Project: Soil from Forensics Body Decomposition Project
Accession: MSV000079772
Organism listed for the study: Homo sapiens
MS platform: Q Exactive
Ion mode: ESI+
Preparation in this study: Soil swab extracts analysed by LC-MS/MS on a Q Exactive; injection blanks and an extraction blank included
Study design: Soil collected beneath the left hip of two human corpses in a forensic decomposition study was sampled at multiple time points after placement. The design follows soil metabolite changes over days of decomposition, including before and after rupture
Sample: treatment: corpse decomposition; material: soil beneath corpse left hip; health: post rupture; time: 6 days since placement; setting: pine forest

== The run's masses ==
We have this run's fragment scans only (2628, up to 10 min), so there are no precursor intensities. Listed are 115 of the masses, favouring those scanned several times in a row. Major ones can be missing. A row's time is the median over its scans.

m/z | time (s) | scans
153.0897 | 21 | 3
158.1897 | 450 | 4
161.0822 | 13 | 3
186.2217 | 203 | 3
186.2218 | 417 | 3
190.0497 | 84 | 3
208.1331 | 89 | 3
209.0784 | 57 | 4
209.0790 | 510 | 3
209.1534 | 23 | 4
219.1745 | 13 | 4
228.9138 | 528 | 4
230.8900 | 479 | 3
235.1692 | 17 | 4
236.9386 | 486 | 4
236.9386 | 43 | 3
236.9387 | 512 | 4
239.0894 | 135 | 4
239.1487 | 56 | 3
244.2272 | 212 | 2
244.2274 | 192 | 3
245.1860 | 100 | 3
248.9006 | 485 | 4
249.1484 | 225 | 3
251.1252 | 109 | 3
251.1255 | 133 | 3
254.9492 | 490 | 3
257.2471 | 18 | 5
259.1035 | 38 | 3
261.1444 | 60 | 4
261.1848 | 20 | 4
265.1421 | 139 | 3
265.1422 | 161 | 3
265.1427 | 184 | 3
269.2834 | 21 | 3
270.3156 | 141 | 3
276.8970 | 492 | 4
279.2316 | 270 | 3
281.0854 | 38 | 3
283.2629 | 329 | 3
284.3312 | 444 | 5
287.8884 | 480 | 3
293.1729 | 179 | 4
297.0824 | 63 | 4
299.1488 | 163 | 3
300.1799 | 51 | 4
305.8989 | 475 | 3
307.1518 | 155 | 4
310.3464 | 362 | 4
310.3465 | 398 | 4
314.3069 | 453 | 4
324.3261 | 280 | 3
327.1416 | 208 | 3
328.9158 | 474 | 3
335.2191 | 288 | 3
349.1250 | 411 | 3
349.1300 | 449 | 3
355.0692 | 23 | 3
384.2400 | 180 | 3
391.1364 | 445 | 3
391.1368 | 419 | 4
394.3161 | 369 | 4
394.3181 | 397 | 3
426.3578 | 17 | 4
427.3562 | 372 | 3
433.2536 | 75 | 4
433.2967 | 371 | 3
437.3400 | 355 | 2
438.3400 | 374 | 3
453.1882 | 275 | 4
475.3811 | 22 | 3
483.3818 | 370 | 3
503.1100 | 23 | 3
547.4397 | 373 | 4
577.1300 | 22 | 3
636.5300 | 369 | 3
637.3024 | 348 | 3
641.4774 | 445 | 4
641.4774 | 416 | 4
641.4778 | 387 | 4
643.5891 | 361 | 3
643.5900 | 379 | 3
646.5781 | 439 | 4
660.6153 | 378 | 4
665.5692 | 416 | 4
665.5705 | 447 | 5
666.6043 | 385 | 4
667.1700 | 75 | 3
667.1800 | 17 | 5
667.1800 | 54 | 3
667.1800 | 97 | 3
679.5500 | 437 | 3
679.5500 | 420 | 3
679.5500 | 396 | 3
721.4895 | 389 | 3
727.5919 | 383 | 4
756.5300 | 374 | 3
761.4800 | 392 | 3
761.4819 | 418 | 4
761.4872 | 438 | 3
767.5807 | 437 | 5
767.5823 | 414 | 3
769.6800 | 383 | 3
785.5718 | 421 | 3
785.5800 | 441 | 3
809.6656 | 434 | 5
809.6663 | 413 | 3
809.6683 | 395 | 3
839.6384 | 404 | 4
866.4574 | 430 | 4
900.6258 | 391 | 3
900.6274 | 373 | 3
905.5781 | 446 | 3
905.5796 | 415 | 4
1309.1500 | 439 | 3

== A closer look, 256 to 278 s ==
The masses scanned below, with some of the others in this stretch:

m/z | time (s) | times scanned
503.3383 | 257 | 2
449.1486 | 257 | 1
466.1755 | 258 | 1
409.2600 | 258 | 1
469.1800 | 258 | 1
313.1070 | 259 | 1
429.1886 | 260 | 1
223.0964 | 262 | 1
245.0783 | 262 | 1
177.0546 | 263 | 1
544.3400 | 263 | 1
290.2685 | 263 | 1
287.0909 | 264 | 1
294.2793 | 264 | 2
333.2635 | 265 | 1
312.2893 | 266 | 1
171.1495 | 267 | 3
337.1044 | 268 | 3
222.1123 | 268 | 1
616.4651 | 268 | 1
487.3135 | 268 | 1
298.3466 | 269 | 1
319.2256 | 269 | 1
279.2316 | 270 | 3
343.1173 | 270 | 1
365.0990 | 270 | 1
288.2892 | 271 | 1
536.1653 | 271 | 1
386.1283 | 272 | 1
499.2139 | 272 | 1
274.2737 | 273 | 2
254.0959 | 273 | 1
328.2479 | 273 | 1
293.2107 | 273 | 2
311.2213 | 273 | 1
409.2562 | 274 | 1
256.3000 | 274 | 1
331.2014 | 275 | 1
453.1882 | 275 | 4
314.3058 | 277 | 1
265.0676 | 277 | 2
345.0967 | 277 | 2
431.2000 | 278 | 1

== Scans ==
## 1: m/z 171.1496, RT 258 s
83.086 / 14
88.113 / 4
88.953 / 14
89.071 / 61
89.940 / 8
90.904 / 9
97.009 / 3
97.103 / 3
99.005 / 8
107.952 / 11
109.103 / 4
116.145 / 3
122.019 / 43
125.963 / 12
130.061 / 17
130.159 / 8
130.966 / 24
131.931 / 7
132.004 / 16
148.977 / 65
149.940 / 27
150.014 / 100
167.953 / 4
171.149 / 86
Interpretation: Ion formula probably C9H19N2O+. The call may need more than this one scan. Some main peaks are unassigned, so the spectrum may be mixed.

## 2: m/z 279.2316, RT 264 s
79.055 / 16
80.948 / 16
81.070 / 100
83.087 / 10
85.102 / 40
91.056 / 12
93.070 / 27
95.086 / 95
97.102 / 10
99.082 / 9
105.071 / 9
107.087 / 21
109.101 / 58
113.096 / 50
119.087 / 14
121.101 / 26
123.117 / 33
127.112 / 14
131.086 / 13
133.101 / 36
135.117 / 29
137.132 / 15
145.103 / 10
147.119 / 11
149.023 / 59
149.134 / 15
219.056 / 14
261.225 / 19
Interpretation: By mass alone: 137.132 C10H17+, 135.117 C10H15+, 133.101 C10H13+, 123.117 C9H15+, 121.101 C9H13+, 109.101 C8H13+, 95.086 C7H11+, 93.070 C7H9+, 85.102 C6H13+, 81.070 C6H9+, 79.055 C6H7+.

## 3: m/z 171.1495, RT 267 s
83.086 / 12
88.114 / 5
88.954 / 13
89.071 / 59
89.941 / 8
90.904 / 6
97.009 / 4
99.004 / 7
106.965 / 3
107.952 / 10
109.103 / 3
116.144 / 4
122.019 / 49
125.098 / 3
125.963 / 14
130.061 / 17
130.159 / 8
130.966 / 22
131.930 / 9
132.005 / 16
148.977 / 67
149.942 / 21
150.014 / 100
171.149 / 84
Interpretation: Ion formula probably C9H19N2O+. The call may need more than this one scan. Some main peaks are unassigned, so the spectrum may be mixed.

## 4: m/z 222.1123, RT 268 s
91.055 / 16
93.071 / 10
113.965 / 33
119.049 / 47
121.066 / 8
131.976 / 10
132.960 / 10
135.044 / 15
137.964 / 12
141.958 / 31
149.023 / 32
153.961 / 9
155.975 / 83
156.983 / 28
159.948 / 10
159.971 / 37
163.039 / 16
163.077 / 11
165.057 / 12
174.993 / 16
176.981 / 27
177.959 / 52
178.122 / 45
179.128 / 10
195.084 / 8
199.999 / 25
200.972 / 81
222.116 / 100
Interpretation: Mass differences fit CO2 to 178.122, C3H9N to 163.039, C5H7NO3 to 93.071. By mass alone: 91.055 C7H7+.

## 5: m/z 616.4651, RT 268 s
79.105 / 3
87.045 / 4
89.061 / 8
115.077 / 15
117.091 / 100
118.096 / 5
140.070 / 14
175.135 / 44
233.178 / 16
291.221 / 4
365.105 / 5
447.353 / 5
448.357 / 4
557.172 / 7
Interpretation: The ion is C30H66NO11+. Confidence 0.98. Likely class: Organooxygen compounds.
Peak assignments:
  89.061 = C4H9O2+
  117.091 = C6H13O2+
  175.135 = C12H17N+•
  233.178 = C15H23NO+•

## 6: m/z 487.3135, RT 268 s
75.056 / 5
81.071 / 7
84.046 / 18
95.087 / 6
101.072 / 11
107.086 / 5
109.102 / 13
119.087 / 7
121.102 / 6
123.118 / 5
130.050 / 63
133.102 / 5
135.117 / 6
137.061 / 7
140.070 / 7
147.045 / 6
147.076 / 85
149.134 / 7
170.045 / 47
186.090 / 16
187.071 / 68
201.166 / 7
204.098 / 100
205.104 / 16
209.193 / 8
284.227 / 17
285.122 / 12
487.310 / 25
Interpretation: By mass alone: 147.076 C5H11N2O3+, 137.061 C8H9O2+, 135.117 C10H15+, 133.102 C10H13+, 130.050 C5H8NO3+, 121.102 C9H13+, 119.087 C9H11+, 109.102 C8H13+, 101.072 C4H9N2O+, 75.056 C2H7N2O+.

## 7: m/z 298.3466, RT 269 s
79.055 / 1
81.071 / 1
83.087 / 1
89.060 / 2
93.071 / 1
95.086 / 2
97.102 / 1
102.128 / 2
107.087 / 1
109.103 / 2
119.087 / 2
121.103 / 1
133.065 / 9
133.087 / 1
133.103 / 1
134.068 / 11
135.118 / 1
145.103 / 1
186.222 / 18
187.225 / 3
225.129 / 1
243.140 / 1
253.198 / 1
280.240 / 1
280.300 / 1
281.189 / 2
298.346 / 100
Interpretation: Ion formula probably C20H44N+. A better scan would help confirm this.

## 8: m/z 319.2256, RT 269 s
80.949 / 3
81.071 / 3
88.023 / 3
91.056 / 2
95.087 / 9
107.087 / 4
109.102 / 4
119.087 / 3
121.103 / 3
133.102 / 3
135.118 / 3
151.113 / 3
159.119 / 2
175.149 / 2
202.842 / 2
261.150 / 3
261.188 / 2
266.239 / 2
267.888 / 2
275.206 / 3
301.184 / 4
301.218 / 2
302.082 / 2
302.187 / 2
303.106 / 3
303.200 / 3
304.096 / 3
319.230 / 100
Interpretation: Ion formula probably C20H31O3+.

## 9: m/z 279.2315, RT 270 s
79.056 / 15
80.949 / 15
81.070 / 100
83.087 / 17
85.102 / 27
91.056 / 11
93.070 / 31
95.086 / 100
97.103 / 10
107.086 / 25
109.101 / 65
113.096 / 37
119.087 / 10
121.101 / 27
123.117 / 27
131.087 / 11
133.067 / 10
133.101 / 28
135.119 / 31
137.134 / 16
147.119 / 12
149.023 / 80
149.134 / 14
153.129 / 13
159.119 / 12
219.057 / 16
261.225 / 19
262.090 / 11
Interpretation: By mass alone: 133.101 C10H13+, 123.117 C9H15+, 121.101 C9H13+, 109.101 C8H13+, 107.086 C8H11+, 95.086 C7H11+, 93.070 C7H9+, 85.102 C6H13+, 81.070 C6H9+.

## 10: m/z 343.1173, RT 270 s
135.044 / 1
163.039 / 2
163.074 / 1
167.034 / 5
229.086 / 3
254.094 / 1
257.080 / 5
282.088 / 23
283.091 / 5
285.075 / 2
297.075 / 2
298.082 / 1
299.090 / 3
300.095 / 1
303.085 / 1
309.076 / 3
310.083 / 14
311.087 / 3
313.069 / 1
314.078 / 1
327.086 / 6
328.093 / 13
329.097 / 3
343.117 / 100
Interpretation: Level 3: C19H18O6 | [M+H]+ | Tetramethylkaempferol or isomer | COc1ccc(-c2oc3cc(OC)cc(OC)c3c(=O)c2OC)cc1 Alternative with the same formula: zapotin (COc1cccc(OC)c1-c1cc(=O)c2c(OC)c(OC)ccc2o1). Belongs to Flavonoids.
Peak assignments:
  135.044 = C8H7O2+
  282.088 = C17H14O4+•
  285.075 = C16H13O5+ (C3H6O lost)
  297.075 = C17H13O5+ (C2H6O lost)
  299.090 = C17H15O5+ (C2H4O lost)
  309.076 = C18H13O5+
  310.083 = C18H14O5+•
  327.086 = C18H15O6+ (CH4 lost)
  328.093 = C18H16O6+•
  343.117 = C19H19O6+ precursor

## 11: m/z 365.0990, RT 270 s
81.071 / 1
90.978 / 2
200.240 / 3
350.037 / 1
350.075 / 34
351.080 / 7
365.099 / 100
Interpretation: Comes out with scan 10, and the two masses fit one molecule, C19H18O6, as [M+H]+ there and [M+Na]+ here. Tentatively Tetramethylkaempferol, COc1ccc(-c2oc3cc(OC)cc(OC)c3c(=O)c2OC)cc1 or a related isomer (C19H18O6, [M+Na]+). Confidence 0.66. Likely class: Flavonoids. This ion alone may not settle the call.
Peak assignments:
  350.075 = C18H15NaO6+•
  365.099 = C19H18NaO6+ precursor

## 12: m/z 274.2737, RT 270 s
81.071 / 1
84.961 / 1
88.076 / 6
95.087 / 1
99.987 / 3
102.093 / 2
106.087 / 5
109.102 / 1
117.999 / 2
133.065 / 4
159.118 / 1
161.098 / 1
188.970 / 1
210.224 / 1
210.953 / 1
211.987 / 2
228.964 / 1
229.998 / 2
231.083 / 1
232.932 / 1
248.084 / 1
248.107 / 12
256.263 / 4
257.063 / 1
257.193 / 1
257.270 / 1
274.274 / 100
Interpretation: The ion is C16H36NO2+.

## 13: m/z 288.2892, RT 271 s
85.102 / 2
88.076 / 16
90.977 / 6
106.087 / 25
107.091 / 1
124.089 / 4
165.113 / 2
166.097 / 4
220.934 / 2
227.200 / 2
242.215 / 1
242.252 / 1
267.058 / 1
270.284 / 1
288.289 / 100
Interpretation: The ion is C17H38NO2+. Confidence 1.00.
Peak assignments:
  85.102 = C6H13+
  288.289 = C17H38NO2+ precursor

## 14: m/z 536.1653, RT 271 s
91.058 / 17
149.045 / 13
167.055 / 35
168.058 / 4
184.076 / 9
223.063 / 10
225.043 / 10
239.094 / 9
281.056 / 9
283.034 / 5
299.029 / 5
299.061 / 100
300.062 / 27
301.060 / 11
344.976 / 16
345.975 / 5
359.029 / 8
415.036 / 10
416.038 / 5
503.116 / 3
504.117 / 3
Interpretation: Likely siloxane background ion. Confidence 0.95.

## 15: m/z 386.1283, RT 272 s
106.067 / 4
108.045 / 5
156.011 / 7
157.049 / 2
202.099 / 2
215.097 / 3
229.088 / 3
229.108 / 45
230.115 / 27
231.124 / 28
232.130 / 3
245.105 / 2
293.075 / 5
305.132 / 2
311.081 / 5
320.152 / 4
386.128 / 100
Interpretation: Level 3: related to the [M+H]+ ion of Sulfapyrazole, Cc1cc(NS(=O)(=O)c2ccc(N)cc2)n(-c2ccccc2)n1, with +C2H3NO (+57.0215 Da). Formula C18H19N5O3S, [M+H]+. The scaffold is a hypothesis.
Peak assignments:
  108.045 = C6H6NO+
  156.011 = C6H6NO2S+
  215.097 = C8H15N4OS+
  229.108 = C12H13N4O+
  230.115 = C12H14N4O+•
  231.124 = C12H15N4O+
  293.075 = C17H13N2OS+ (CH7N3O2 lost)
  386.128 = C18H20N5O3S+ precursor

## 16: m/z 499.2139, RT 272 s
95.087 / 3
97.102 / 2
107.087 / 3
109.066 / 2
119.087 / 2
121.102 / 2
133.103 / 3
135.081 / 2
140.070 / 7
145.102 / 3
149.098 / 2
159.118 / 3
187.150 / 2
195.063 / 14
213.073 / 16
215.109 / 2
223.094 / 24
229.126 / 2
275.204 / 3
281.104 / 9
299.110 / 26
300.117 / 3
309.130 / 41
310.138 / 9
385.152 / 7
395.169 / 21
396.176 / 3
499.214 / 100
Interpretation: C22H36NaO11+; most likely C22H36O11 as [M+Na]+. No structure assigned. Confidence 0.94. Likely class: Carboxylic acids and derivatives.
Ranked candidates for C22H36O11 [M+Na]+:
  CCOC(=O)CC(C)OC(=O)CC(C)OC(=O)CC(C)OC(=O)CC(C)OC(=O)CC(C)O (in silico), p=0.20
  something else, p=0.80
Peak assignments:
  95.087 = C7H11+
  97.102 = C7H13+
  107.087 = C8H11+
  109.066 = C7H9O+
  135.081 = C9H11O+
  145.102 = C11H13+
  195.063 = C8H12NaO4+
  213.073 = C8H14NaO5+
  223.094 = C10H16NaO4+
  281.104 = C14H17O6+
  299.110 = C12H20NaO7+
  309.130 = C14H22NaO6+
  499.214 = C22H36NaO11+ precursor

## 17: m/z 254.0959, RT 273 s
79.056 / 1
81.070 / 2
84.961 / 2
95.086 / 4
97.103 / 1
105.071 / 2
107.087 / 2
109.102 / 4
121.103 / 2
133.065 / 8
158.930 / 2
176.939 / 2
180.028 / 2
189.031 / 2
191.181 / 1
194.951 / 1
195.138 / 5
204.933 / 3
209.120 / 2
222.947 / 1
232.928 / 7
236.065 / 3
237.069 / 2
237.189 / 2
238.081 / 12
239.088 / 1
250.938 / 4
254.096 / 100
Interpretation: By mass alone: 109.102 C8H13+, 95.086 C7H11+, 81.070 C6H9+.

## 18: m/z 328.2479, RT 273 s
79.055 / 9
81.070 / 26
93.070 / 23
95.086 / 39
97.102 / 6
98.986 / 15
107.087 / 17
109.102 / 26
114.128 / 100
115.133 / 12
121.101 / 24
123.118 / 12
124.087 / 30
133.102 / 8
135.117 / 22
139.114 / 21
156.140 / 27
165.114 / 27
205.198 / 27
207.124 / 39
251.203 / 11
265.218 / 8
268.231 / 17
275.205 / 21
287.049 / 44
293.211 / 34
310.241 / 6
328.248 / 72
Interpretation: The ion is C18H34NO4+.

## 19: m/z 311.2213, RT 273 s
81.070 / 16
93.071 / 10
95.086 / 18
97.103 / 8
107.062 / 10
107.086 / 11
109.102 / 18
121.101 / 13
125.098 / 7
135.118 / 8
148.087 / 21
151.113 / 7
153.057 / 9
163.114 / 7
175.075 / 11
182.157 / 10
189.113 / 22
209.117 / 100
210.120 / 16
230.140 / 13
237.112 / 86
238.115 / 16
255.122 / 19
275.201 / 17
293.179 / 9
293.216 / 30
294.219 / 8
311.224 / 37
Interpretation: The ion is C18H31O4+. A better scan would help confirm this.

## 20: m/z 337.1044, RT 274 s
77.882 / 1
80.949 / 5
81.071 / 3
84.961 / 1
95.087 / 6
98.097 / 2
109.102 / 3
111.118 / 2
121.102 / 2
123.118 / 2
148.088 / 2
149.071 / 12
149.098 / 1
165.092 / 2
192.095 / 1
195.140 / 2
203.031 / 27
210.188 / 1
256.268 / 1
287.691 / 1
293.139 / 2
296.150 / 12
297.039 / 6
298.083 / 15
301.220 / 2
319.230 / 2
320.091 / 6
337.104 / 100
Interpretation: Ion formula probably C18H18NaO5+.

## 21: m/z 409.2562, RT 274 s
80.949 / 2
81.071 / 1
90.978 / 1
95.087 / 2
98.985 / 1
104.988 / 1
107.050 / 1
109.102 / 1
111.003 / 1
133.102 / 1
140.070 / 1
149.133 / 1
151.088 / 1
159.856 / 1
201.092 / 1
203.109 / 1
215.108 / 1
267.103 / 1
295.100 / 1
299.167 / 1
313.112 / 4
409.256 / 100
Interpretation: By mass alone: 149.133 C11H17+, 133.102 C10H13+, 109.102 C8H13+, 107.050 C7H7O+.

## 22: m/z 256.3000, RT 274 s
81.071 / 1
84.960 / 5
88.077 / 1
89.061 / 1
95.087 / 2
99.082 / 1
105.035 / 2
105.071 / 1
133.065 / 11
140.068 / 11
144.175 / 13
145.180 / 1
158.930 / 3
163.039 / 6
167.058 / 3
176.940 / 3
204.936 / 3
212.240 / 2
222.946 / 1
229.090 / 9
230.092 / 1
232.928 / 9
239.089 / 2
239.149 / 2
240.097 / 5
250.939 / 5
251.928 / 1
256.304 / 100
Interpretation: By mass alone: 144.175 C9H22N+.

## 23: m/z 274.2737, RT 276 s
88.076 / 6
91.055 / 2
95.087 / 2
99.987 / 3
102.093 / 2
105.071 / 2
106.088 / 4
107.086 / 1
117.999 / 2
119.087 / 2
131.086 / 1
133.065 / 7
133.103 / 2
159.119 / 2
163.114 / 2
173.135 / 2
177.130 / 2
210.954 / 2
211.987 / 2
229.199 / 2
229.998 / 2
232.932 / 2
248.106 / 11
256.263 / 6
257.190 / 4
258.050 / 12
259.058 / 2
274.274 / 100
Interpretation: The ion is C16H36NO2+. A better scan would help confirm this.

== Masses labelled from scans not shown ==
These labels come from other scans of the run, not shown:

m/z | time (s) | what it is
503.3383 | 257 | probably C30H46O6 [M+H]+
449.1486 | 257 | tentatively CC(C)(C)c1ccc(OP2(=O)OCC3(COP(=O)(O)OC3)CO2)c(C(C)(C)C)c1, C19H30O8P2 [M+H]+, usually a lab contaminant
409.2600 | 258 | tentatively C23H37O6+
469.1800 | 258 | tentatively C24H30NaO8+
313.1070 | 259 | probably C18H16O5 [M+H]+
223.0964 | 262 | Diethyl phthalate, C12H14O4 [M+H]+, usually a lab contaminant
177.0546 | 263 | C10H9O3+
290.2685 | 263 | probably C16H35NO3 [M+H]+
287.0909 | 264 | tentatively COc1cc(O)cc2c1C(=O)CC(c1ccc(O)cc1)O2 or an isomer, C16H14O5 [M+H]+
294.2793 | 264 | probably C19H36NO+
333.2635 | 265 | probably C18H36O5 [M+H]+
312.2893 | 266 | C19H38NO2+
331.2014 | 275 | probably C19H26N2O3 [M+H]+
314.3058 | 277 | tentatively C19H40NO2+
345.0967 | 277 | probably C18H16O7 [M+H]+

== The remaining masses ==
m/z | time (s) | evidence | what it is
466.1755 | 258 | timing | probably [M+NH4]+ of the molecule that gives 449.1486 (C19H30O8P2), usually a lab contaminant
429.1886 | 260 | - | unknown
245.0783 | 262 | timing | probably [M+Na]+ of the molecule that gives 223.0964 (Diethyl phthalate), usually a lab contaminant
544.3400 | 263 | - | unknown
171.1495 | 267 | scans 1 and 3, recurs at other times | tentatively C9H19N2O+ (the spectrum may be mixed) (perhaps background, or a peak's tail)
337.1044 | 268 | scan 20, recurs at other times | tentatively C18H18NaO5+ (perhaps background, or a peak's tail)
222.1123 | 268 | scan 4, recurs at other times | unknown (perhaps background, or a peak's tail)
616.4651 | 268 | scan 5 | C30H66NO11+
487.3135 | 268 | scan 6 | unknown
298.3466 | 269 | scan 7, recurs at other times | tentatively C20H44N+ (perhaps background, or a peak's tail)
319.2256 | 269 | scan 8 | tentatively C20H31O3+
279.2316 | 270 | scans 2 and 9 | unknown
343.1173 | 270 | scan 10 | tentatively Tetramethylkaempferol or an isomer, C19H18O6 [M+H]+
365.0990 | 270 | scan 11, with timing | probably [M+Na]+ of the molecule that gives 343.1173 (tentatively Tetramethylkaempferol or an isomer)
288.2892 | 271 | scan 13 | C17H38NO2+
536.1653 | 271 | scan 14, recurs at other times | probably a siloxane background ion (perhaps background, or a peak's tail)
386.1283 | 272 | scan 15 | probably C18H19N5O3S [M+H]+
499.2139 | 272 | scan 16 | probably C22H36O11 [M+Na]+
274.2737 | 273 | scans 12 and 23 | probably C16H36NO2+
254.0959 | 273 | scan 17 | unknown
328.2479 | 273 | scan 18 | probably C18H34NO4+
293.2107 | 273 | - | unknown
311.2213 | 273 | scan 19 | probably C18H31O4+
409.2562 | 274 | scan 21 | unknown
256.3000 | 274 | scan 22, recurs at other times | unknown (perhaps background, or a peak's tail)
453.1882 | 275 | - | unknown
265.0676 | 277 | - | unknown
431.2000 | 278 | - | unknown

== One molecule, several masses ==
- At 257 s, 2 masses probably come from one molecule, tentatively CC(C)(C)c1ccc(OP2(=O)OCC3(COP(=O)(O)OC3)CO2)c(C(C)(C)C)c1 (C19H30O8P2), usually a lab contaminant: 449.1486 [M+H]+ and 466.1755 [M+NH4]+.
- At 262 s, 2 masses probably come from one molecule, Diethyl phthalate (C12H14O4), usually a lab contaminant: 223.0964 [M+H]+ and 245.0783 [M+Na]+.
- At 270 s, 2 masses probably come from one molecule, tentatively Tetramethylkaempferol or an isomer (C19H18O6): 343.1173 [M+H]+ and 365.0990 [M+Na]+.